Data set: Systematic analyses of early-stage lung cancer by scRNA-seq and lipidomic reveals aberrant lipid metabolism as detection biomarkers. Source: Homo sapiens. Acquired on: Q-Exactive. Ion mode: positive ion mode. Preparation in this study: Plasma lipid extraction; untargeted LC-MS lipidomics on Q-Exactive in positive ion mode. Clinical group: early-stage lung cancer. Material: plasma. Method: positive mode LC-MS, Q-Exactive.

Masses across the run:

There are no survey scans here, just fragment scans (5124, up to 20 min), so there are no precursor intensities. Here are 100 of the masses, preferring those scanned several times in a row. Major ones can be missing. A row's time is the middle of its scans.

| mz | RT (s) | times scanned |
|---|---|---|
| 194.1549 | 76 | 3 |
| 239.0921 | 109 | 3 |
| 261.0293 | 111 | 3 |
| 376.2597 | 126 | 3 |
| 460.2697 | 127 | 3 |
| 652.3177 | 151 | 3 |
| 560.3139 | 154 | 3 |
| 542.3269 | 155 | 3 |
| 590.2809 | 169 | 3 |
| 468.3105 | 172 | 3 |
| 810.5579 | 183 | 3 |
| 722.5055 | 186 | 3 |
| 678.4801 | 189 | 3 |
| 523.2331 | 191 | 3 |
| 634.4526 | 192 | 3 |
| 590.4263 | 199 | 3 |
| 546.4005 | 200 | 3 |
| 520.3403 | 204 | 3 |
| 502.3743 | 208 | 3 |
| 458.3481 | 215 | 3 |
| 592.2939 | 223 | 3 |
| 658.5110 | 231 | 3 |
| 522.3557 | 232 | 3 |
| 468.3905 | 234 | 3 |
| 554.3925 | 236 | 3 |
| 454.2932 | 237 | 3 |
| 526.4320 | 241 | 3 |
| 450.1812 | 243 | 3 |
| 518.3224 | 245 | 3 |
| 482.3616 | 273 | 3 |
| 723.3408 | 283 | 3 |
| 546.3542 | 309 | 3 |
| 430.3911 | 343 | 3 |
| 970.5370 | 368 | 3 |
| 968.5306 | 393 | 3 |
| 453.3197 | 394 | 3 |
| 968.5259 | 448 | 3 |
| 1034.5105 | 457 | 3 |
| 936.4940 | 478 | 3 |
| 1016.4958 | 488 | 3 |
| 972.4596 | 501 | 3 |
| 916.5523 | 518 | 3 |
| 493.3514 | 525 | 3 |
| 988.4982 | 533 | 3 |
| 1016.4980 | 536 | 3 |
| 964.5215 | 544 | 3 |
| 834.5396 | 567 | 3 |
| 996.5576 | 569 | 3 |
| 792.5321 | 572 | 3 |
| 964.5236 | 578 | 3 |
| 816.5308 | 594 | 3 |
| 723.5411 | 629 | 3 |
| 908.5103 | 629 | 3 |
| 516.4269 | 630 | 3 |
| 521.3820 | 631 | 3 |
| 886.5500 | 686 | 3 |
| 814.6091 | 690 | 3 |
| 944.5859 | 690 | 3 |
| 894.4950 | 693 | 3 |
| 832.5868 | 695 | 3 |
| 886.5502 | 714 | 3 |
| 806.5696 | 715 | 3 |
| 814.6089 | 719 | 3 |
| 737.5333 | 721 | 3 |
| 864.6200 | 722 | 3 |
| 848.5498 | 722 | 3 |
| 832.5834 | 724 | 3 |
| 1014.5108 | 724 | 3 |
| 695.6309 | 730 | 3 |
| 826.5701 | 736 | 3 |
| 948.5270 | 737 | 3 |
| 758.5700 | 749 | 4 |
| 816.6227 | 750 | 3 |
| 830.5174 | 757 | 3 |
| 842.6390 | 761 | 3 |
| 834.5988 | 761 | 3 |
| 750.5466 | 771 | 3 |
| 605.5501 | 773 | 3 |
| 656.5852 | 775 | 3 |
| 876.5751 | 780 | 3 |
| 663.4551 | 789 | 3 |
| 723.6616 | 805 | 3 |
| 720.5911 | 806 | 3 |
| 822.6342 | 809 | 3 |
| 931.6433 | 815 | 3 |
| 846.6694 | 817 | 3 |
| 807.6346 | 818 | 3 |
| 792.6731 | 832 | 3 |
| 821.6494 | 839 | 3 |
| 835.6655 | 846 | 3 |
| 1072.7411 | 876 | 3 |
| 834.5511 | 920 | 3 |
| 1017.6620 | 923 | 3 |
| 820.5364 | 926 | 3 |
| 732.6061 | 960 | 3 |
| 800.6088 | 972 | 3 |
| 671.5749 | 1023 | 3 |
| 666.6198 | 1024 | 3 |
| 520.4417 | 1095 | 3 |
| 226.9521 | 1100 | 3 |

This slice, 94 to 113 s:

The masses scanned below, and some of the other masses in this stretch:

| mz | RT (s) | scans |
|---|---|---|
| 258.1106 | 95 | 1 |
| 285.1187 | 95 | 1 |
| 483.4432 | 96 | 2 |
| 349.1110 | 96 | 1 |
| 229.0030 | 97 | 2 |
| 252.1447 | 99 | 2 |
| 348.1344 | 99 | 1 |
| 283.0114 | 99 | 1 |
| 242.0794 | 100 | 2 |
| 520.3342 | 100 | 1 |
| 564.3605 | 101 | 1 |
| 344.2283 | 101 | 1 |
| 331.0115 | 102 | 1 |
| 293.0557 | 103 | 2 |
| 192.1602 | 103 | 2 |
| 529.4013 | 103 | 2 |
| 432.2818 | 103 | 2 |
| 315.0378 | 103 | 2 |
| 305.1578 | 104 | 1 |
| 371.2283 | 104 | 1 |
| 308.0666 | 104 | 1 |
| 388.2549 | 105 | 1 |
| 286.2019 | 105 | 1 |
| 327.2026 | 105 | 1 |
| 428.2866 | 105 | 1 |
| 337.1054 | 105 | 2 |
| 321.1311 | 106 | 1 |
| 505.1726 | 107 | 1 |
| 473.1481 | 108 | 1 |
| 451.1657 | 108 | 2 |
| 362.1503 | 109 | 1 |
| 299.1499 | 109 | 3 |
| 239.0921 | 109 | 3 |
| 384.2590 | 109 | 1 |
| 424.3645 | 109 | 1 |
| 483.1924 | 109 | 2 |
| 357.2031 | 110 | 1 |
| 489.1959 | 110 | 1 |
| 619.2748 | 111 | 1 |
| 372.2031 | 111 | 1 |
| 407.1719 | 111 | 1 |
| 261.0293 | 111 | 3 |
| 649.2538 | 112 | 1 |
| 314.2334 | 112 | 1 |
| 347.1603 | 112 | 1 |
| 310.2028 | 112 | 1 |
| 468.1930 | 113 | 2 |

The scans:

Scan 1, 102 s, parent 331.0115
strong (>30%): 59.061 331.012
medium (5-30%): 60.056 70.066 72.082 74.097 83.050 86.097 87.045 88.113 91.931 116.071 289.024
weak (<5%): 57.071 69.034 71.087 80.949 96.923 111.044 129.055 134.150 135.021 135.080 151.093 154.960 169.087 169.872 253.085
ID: Small ions: 116.071 C5H10NO2+, 88.113 C5H14N+, 87.045 C4H7O2+, 86.097 C5H12N+, 74.097 C4H12N+, 72.082 C4H10N+, 71.087 C5H11+, 70.066 C4H8N+, 59.061 C2H7N2+, 57.071 C4H9+.

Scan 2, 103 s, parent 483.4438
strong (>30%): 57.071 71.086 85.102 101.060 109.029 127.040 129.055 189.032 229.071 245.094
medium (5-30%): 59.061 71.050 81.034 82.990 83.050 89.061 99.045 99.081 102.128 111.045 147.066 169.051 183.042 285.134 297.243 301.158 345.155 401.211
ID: Tentative composition C30H59O4+. (p = 0.54).
Peak formulas, by exact mass:
  57.071 C4H9+
  71.050 C4H7O+
  71.086 C5H11+
  81.034 C5H5O+
  83.050 C5H7O+
  85.102 C6H13+
  99.045 C5H7O2+
  99.081 C6H11O+
  101.060 C5H9O2+
  109.029 C6H5O2+
  111.045 C6H7O2+
  127.040 C6H7O3+
  129.055 C6H9O3+
  147.066 C6H11O4+
  297.243 C18H33O3+ (loss of C12H26O)

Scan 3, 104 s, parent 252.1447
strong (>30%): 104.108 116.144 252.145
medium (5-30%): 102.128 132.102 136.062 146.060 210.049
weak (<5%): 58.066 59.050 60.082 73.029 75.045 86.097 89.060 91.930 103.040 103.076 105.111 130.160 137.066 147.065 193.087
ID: C10H22NO6+; most likely C10H22NO6 as [M]+. No structure assigned. A better scan would help confirm this. (p = 0.73).
Structure candidates for C10H22NO6 [M]+, most likely first:
  C[N+](C)(C)CCOC(=O)C(O)C(O)C(O)CO (in silico): 14%
  not listed: 86%
Peak formulas, by exact mass:
  102.128 C6H16N+ (loss of C4H6O6)
  104.108 C5H14NO+ (loss of C5H8O5)
  116.144 C7H18N+ (loss of C3H4O6)
  132.102 C6H14NO2+ (loss of C4H8O4)
  136.062 C4H10NO4+ (loss of C6H12O2)
  252.145 precursor

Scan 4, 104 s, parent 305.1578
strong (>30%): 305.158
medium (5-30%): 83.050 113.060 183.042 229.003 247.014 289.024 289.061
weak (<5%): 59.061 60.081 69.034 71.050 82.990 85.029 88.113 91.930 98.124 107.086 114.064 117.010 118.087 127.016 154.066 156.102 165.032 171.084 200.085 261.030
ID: Composition C12H26NaO7+; not identified further. This ion alone may not settle the call.

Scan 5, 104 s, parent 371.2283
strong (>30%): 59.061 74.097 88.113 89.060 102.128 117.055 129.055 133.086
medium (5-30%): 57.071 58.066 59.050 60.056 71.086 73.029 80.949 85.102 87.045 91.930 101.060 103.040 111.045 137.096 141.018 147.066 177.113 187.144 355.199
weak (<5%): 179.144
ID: Tentatively Octaethylene glycol, OCCOCCOCCOCCOCCOCCOCCOCCO (C16H34O9, [M+H]+). (p = 0.59).
Structure candidates for C16H34O9 [M+H]+, most likely first:
  Octaethylene glycol, OCCOCCOCCOCCOCCOCCOCCOCCO: 59%
  not listed: 41%
Peak formulas, by exact mass:
  57.071 C4H9+
  59.050 C3H7O+
  71.086 C5H11+
  73.029 C3H5O2+
  85.102 C6H13+
  87.045 C4H7O2+
  89.060 C4H9O2+
  101.060 C5H9O2+
  103.040 C4H7O3+
  111.045 C6H7O2+
  117.055 C5H9O3+
  129.055 C6H9O3+
  133.086 C6H13O3+
  137.096 C9H13O+
  141.018 C6H5O4+
  147.066 C6H11O4+
  177.113 C8H17O4+ (loss of C8H18O5)
  179.144 C12H19O+
  355.199 C15H31O9+ (loss of CH4)

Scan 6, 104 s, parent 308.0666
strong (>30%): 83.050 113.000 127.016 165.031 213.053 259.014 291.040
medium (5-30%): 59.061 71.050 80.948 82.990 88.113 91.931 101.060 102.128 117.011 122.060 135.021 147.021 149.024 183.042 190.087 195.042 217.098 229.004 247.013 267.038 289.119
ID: Small ions: 102.128 C6H16N+, 88.113 C5H14N+, 59.061 C2H7N2+. Candidate ion formulas, none certain: C13H16ClNNaO4+, score 0.36.

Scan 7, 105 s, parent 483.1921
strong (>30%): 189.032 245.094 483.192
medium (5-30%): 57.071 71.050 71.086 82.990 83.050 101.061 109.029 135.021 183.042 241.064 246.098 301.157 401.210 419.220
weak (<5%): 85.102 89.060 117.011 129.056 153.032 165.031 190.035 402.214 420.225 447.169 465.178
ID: Likely metal adduct ion. (p = 0.58)

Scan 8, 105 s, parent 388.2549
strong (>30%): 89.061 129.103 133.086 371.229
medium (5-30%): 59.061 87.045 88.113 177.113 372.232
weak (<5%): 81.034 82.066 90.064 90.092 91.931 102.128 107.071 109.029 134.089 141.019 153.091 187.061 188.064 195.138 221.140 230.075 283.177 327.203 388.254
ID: Elutes with scan 5, and the two masses fit one molecule, C16H34O9, as [M+H]+ there and [M+NH4]+ here. [M+NH4]+ of C16H34O9, probably Octaethylene glycol, OCCOCCOCCOCCOCCOCCOCCOCCO. (p = 0.88). Class: Organooxygen compounds.
Structure candidates for C16H34O9 [M+NH4]+, most likely first:
  Octaethylene glycol, OCCOCCOCCOCCOCCOCCOCCOCCO: 88%
  not listed: 12%
Peak formulas, by exact mass:
  87.045 C4H7O2+
  89.061 C4H9O2+
  133.086 C6H13O3+
  177.113 C8H17O4+
  371.229 C16H35O9+ (loss of NH3)
  388.254 precursor

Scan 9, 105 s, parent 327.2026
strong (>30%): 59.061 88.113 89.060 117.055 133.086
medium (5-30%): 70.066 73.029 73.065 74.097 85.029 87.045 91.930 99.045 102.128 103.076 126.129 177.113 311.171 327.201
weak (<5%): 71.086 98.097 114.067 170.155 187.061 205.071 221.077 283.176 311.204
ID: Tentatively heptaethylene glycol, OCCOCCOCCOCCOCCOCCOCCO (C14H30O8, [M+H]+). A better scan would help confirm this. (p = 0.52).
Structure candidates for C14H30O8 [M+H]+, most likely first:
  heptaethylene glycol, OCCOCCOCCOCCOCCOCCOCCO: 52%
  not listed: 48%
Peak formulas, by exact mass:
  73.029 C3H5O2+
  73.065 C4H9O+
  85.029 C4H5O2+
  87.045 C4H7O2+
  89.060 C4H9O2+
  99.045 C5H7O2+
  103.076 C5H11O2+
  117.055 C5H9O3+
  133.086 C6H13O3+ (loss of C8H18O5)
  177.113 C8H17O4+ (loss of C6H14O4)
  283.176 C12H27O7+ (loss of C2H4O)
  311.171 C13H27O8+ (loss of CH4)
  327.201 precursor

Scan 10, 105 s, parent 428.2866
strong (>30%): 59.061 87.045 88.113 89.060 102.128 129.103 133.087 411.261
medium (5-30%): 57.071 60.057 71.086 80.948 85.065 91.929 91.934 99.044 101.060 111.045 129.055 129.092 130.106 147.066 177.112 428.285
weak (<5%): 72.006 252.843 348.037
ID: Tentative composition C19H42NO9+. (p = 0.86).
Peak formulas, by exact mass:
  57.071 C4H9+
  71.086 C5H11+
  85.065 C5H9O+
  87.045 C4H7O2+
  89.060 C4H9O2+
  99.044 C5H7O2+
  101.060 C5H9O2+
  111.045 C6H7O2+
  129.055 C6H9O3+
  129.092 C7H13O2+
  133.087 C6H13O3+
  147.066 C6H11O4+
  177.112 C8H17O4+
  411.261 C19H39O9+ (loss of NH3)
  428.285 precursor

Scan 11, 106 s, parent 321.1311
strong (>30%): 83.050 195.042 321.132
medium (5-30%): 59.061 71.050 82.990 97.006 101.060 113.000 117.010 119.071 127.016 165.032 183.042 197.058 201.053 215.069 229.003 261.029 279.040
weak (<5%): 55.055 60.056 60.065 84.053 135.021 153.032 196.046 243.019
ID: Small ions: 119.071 C5H11O3+, 59.061 C2H7N2+.

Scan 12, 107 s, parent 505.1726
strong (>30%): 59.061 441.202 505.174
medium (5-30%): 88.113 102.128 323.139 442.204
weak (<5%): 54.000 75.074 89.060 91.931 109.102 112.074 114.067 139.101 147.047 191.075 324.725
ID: Small ions: 102.128 C6H16N+, 89.060 C4H9O2+, 88.113 C5H14N+, 59.061 C2H7N2+.

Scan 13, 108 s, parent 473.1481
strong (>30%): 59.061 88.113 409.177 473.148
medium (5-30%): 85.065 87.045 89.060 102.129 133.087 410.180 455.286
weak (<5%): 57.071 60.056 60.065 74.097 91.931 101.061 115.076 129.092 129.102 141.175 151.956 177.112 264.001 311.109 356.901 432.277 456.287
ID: Small ions: 102.129 C6H16N+, 89.060 C4H9O2+, 88.113 C5H14N+, 87.045 C4H7O2+, 59.061 C2H7N2+. Commonly read as 89.060 (polyethylene glycol unit), though other structures fit.

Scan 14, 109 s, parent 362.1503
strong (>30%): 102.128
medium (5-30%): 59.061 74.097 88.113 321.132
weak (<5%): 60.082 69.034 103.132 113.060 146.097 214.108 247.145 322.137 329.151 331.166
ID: Small ions: 102.128 C6H16N+, 88.113 C5H14N+, 74.097 C4H12N+, 59.061 C2H7N2+.

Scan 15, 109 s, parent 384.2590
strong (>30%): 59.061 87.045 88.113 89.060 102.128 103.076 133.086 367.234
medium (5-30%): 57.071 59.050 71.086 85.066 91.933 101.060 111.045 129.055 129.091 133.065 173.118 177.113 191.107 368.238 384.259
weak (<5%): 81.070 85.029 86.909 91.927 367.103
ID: Tentative composition C17H38NO8+. (p = 0.87).
Peak formulas, by exact mass:
  57.071 C4H9+
  59.050 C3H7O+
  71.086 C5H11+
  85.066 C5H9O+
  87.045 C4H7O2+
  89.060 C4H9O2+
  101.060 C5H9O2+
  103.076 C5H11O2+
  111.045 C6H7O2+
  129.055 C6H9O3+
  129.091 C7H13O2+
  133.065 C9H9O+
  133.086 C6H13O3+
  173.118 C9H17O3+
  177.113 C8H17O4+
  191.107 C12H15O2+
  367.234 C17H35O8+ (loss of NH3)
  384.259 precursor

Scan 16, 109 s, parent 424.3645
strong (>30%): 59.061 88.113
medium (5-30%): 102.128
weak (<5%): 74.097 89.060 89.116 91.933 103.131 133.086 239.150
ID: Tentative composition C22H50NO6+. This spectrum alone may not be enough to confirm it. (p = 0.70)

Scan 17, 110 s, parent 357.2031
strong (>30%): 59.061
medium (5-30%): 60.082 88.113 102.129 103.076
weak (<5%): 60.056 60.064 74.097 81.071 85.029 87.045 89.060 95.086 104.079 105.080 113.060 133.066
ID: Tentative composition C17H29N2O6+. This ion alone may not settle the call. (p = 0.53).
Peak formulas, by exact mass:
  59.061 C2H7N2+
  60.082 C3H10N+
  88.113 C5H14N+
  102.129 C6H16N+
  103.076 C5H11O2+

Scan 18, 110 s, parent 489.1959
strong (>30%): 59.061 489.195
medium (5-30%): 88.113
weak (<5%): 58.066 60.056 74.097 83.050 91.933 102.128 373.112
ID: Composition C20H34NaO12+; not identified further. This ion alone may not settle the call. Some main peaks are unassigned, so the spectrum may be mixed.

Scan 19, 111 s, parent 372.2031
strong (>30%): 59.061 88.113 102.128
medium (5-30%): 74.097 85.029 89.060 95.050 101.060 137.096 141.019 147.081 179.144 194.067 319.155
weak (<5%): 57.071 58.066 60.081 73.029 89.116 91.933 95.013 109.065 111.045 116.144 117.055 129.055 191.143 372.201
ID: Tentative composition C18H30NO7+. (p = 0.68).
Peak formulas, by exact mass:
  85.029 C4H5O2+
  89.060 C4H9O2+
  95.013 C5H3O2+
  95.050 C6H7O+
  101.060 C5H9O2+
  111.045 C6H7O2+
  117.055 C5H9O3+
  137.096 C9H13O+
  141.019 C6H5O4+
  147.081 C10H11O+
  179.144 C12H19O+ (loss of C6H11NO6)
  194.067 C6H12NO6+ (loss of C12H18O)
  319.155 C18H23O5+ (loss of 2 H2O + NH3)
  372.201 precursor

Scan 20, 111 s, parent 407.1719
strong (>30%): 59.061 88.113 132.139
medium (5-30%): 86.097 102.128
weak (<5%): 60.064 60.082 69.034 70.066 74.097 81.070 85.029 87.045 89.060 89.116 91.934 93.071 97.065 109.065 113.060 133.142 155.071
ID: Small ions: 132.139 C7H18NO+, 102.128 C6H16N+, 88.113 C5H14N+, 86.097 C5H12N+, 59.061 C2H7N2+. Candidate ion formulas, none certain: C22H23N4O4+, score 0.18.

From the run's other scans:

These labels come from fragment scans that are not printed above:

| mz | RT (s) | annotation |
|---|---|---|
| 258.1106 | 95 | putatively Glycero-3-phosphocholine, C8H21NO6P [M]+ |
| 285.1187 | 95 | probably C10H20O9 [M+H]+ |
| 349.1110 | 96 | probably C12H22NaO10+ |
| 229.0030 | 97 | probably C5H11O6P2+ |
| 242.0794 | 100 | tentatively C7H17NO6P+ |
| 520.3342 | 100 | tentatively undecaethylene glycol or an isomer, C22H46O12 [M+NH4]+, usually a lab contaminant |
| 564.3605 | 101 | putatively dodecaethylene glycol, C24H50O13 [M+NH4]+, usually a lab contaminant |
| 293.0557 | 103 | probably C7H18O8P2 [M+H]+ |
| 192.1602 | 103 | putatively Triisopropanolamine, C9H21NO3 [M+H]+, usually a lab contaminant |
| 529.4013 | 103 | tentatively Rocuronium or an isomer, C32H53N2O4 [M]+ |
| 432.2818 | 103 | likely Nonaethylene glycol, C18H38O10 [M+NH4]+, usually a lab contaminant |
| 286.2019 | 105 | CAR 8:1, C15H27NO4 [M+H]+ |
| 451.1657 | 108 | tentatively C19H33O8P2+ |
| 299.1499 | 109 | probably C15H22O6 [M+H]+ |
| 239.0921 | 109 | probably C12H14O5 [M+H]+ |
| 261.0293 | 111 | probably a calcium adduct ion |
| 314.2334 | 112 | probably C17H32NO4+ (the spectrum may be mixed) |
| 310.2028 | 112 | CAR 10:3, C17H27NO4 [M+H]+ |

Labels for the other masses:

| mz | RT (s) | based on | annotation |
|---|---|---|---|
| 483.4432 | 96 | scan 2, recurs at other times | tentatively C30H59O4+ (perhaps background, or a peak's tail) |
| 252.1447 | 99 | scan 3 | probably C10H22NO6 [M]+ |
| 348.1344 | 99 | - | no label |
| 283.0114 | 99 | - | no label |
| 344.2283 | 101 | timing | probably [M+NH4]+ of the molecule that gives 327.2026 (tentatively heptaethylene glycol), usually a lab contaminant |
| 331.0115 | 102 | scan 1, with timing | probably [M+K]+ of the molecule that gives 293.0557 (C7H18O8P2) |
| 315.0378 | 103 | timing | probably [M+Na]+ of the molecule that gives 293.0557 (C7H18O8P2) |
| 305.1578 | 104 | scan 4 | probably C12H26NaO7+ |
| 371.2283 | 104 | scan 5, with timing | probably [M+H]+ of the molecule that gives 388.2549 (likely Octaethylene glycol), usually a lab contaminant |
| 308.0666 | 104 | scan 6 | no label |
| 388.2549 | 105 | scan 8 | likely Octaethylene glycol, C16H34O9 [M+NH4]+, usually a lab contaminant |
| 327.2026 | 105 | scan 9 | tentatively heptaethylene glycol, C14H30O8 [M+H]+, usually a lab contaminant |
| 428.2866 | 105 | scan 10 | tentatively C19H42NO9+ |
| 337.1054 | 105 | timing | probably [M+K]+ of the molecule that gives 299.1499 (C15H22O6) |
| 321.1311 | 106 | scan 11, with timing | probably [M+Na]+ of the molecule that gives 299.1499 (C15H22O6) |
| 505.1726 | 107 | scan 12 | no label |
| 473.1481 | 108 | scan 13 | no label |
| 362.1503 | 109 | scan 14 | no label |
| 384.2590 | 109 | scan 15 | tentatively C17H38NO8+ |
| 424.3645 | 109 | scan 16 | tentatively C22H50NO6+ |
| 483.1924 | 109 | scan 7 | probably a metal adduct ion |
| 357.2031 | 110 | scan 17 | tentatively C17H29N2O6+ |
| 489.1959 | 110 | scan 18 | probably C20H34NaO12+ (the spectrum may be mixed) |
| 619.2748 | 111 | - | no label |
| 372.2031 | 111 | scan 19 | tentatively C18H30NO7+ |
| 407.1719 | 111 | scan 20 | no label |
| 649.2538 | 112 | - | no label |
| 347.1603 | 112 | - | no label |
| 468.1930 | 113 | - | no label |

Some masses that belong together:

- At 103 s, 3 masses probably come from one molecule, C7H18O8P2: 293.0557 [M+H]+, 315.0378 [M+Na]+ and 331.0115 [M+K]+.
- At 105 s, 2 masses probably come from one molecule, likely Octaethylene glycol (C16H34O9), usually a lab contaminant: 388.2549 [M+NH4]+ and 371.2283 [M+H]+.
- At 105 s, 2 masses probably come from one molecule, tentatively heptaethylene glycol (C14H30O8), usually a lab contaminant: 327.2026 [M+H]+ and 344.2283 [M+NH4]+.
- At 109 s, 3 masses probably come from one molecule, C15H22O6: 299.1499 [M+H]+, 321.1311 [M+Na]+ and 337.1054 [M+K]+.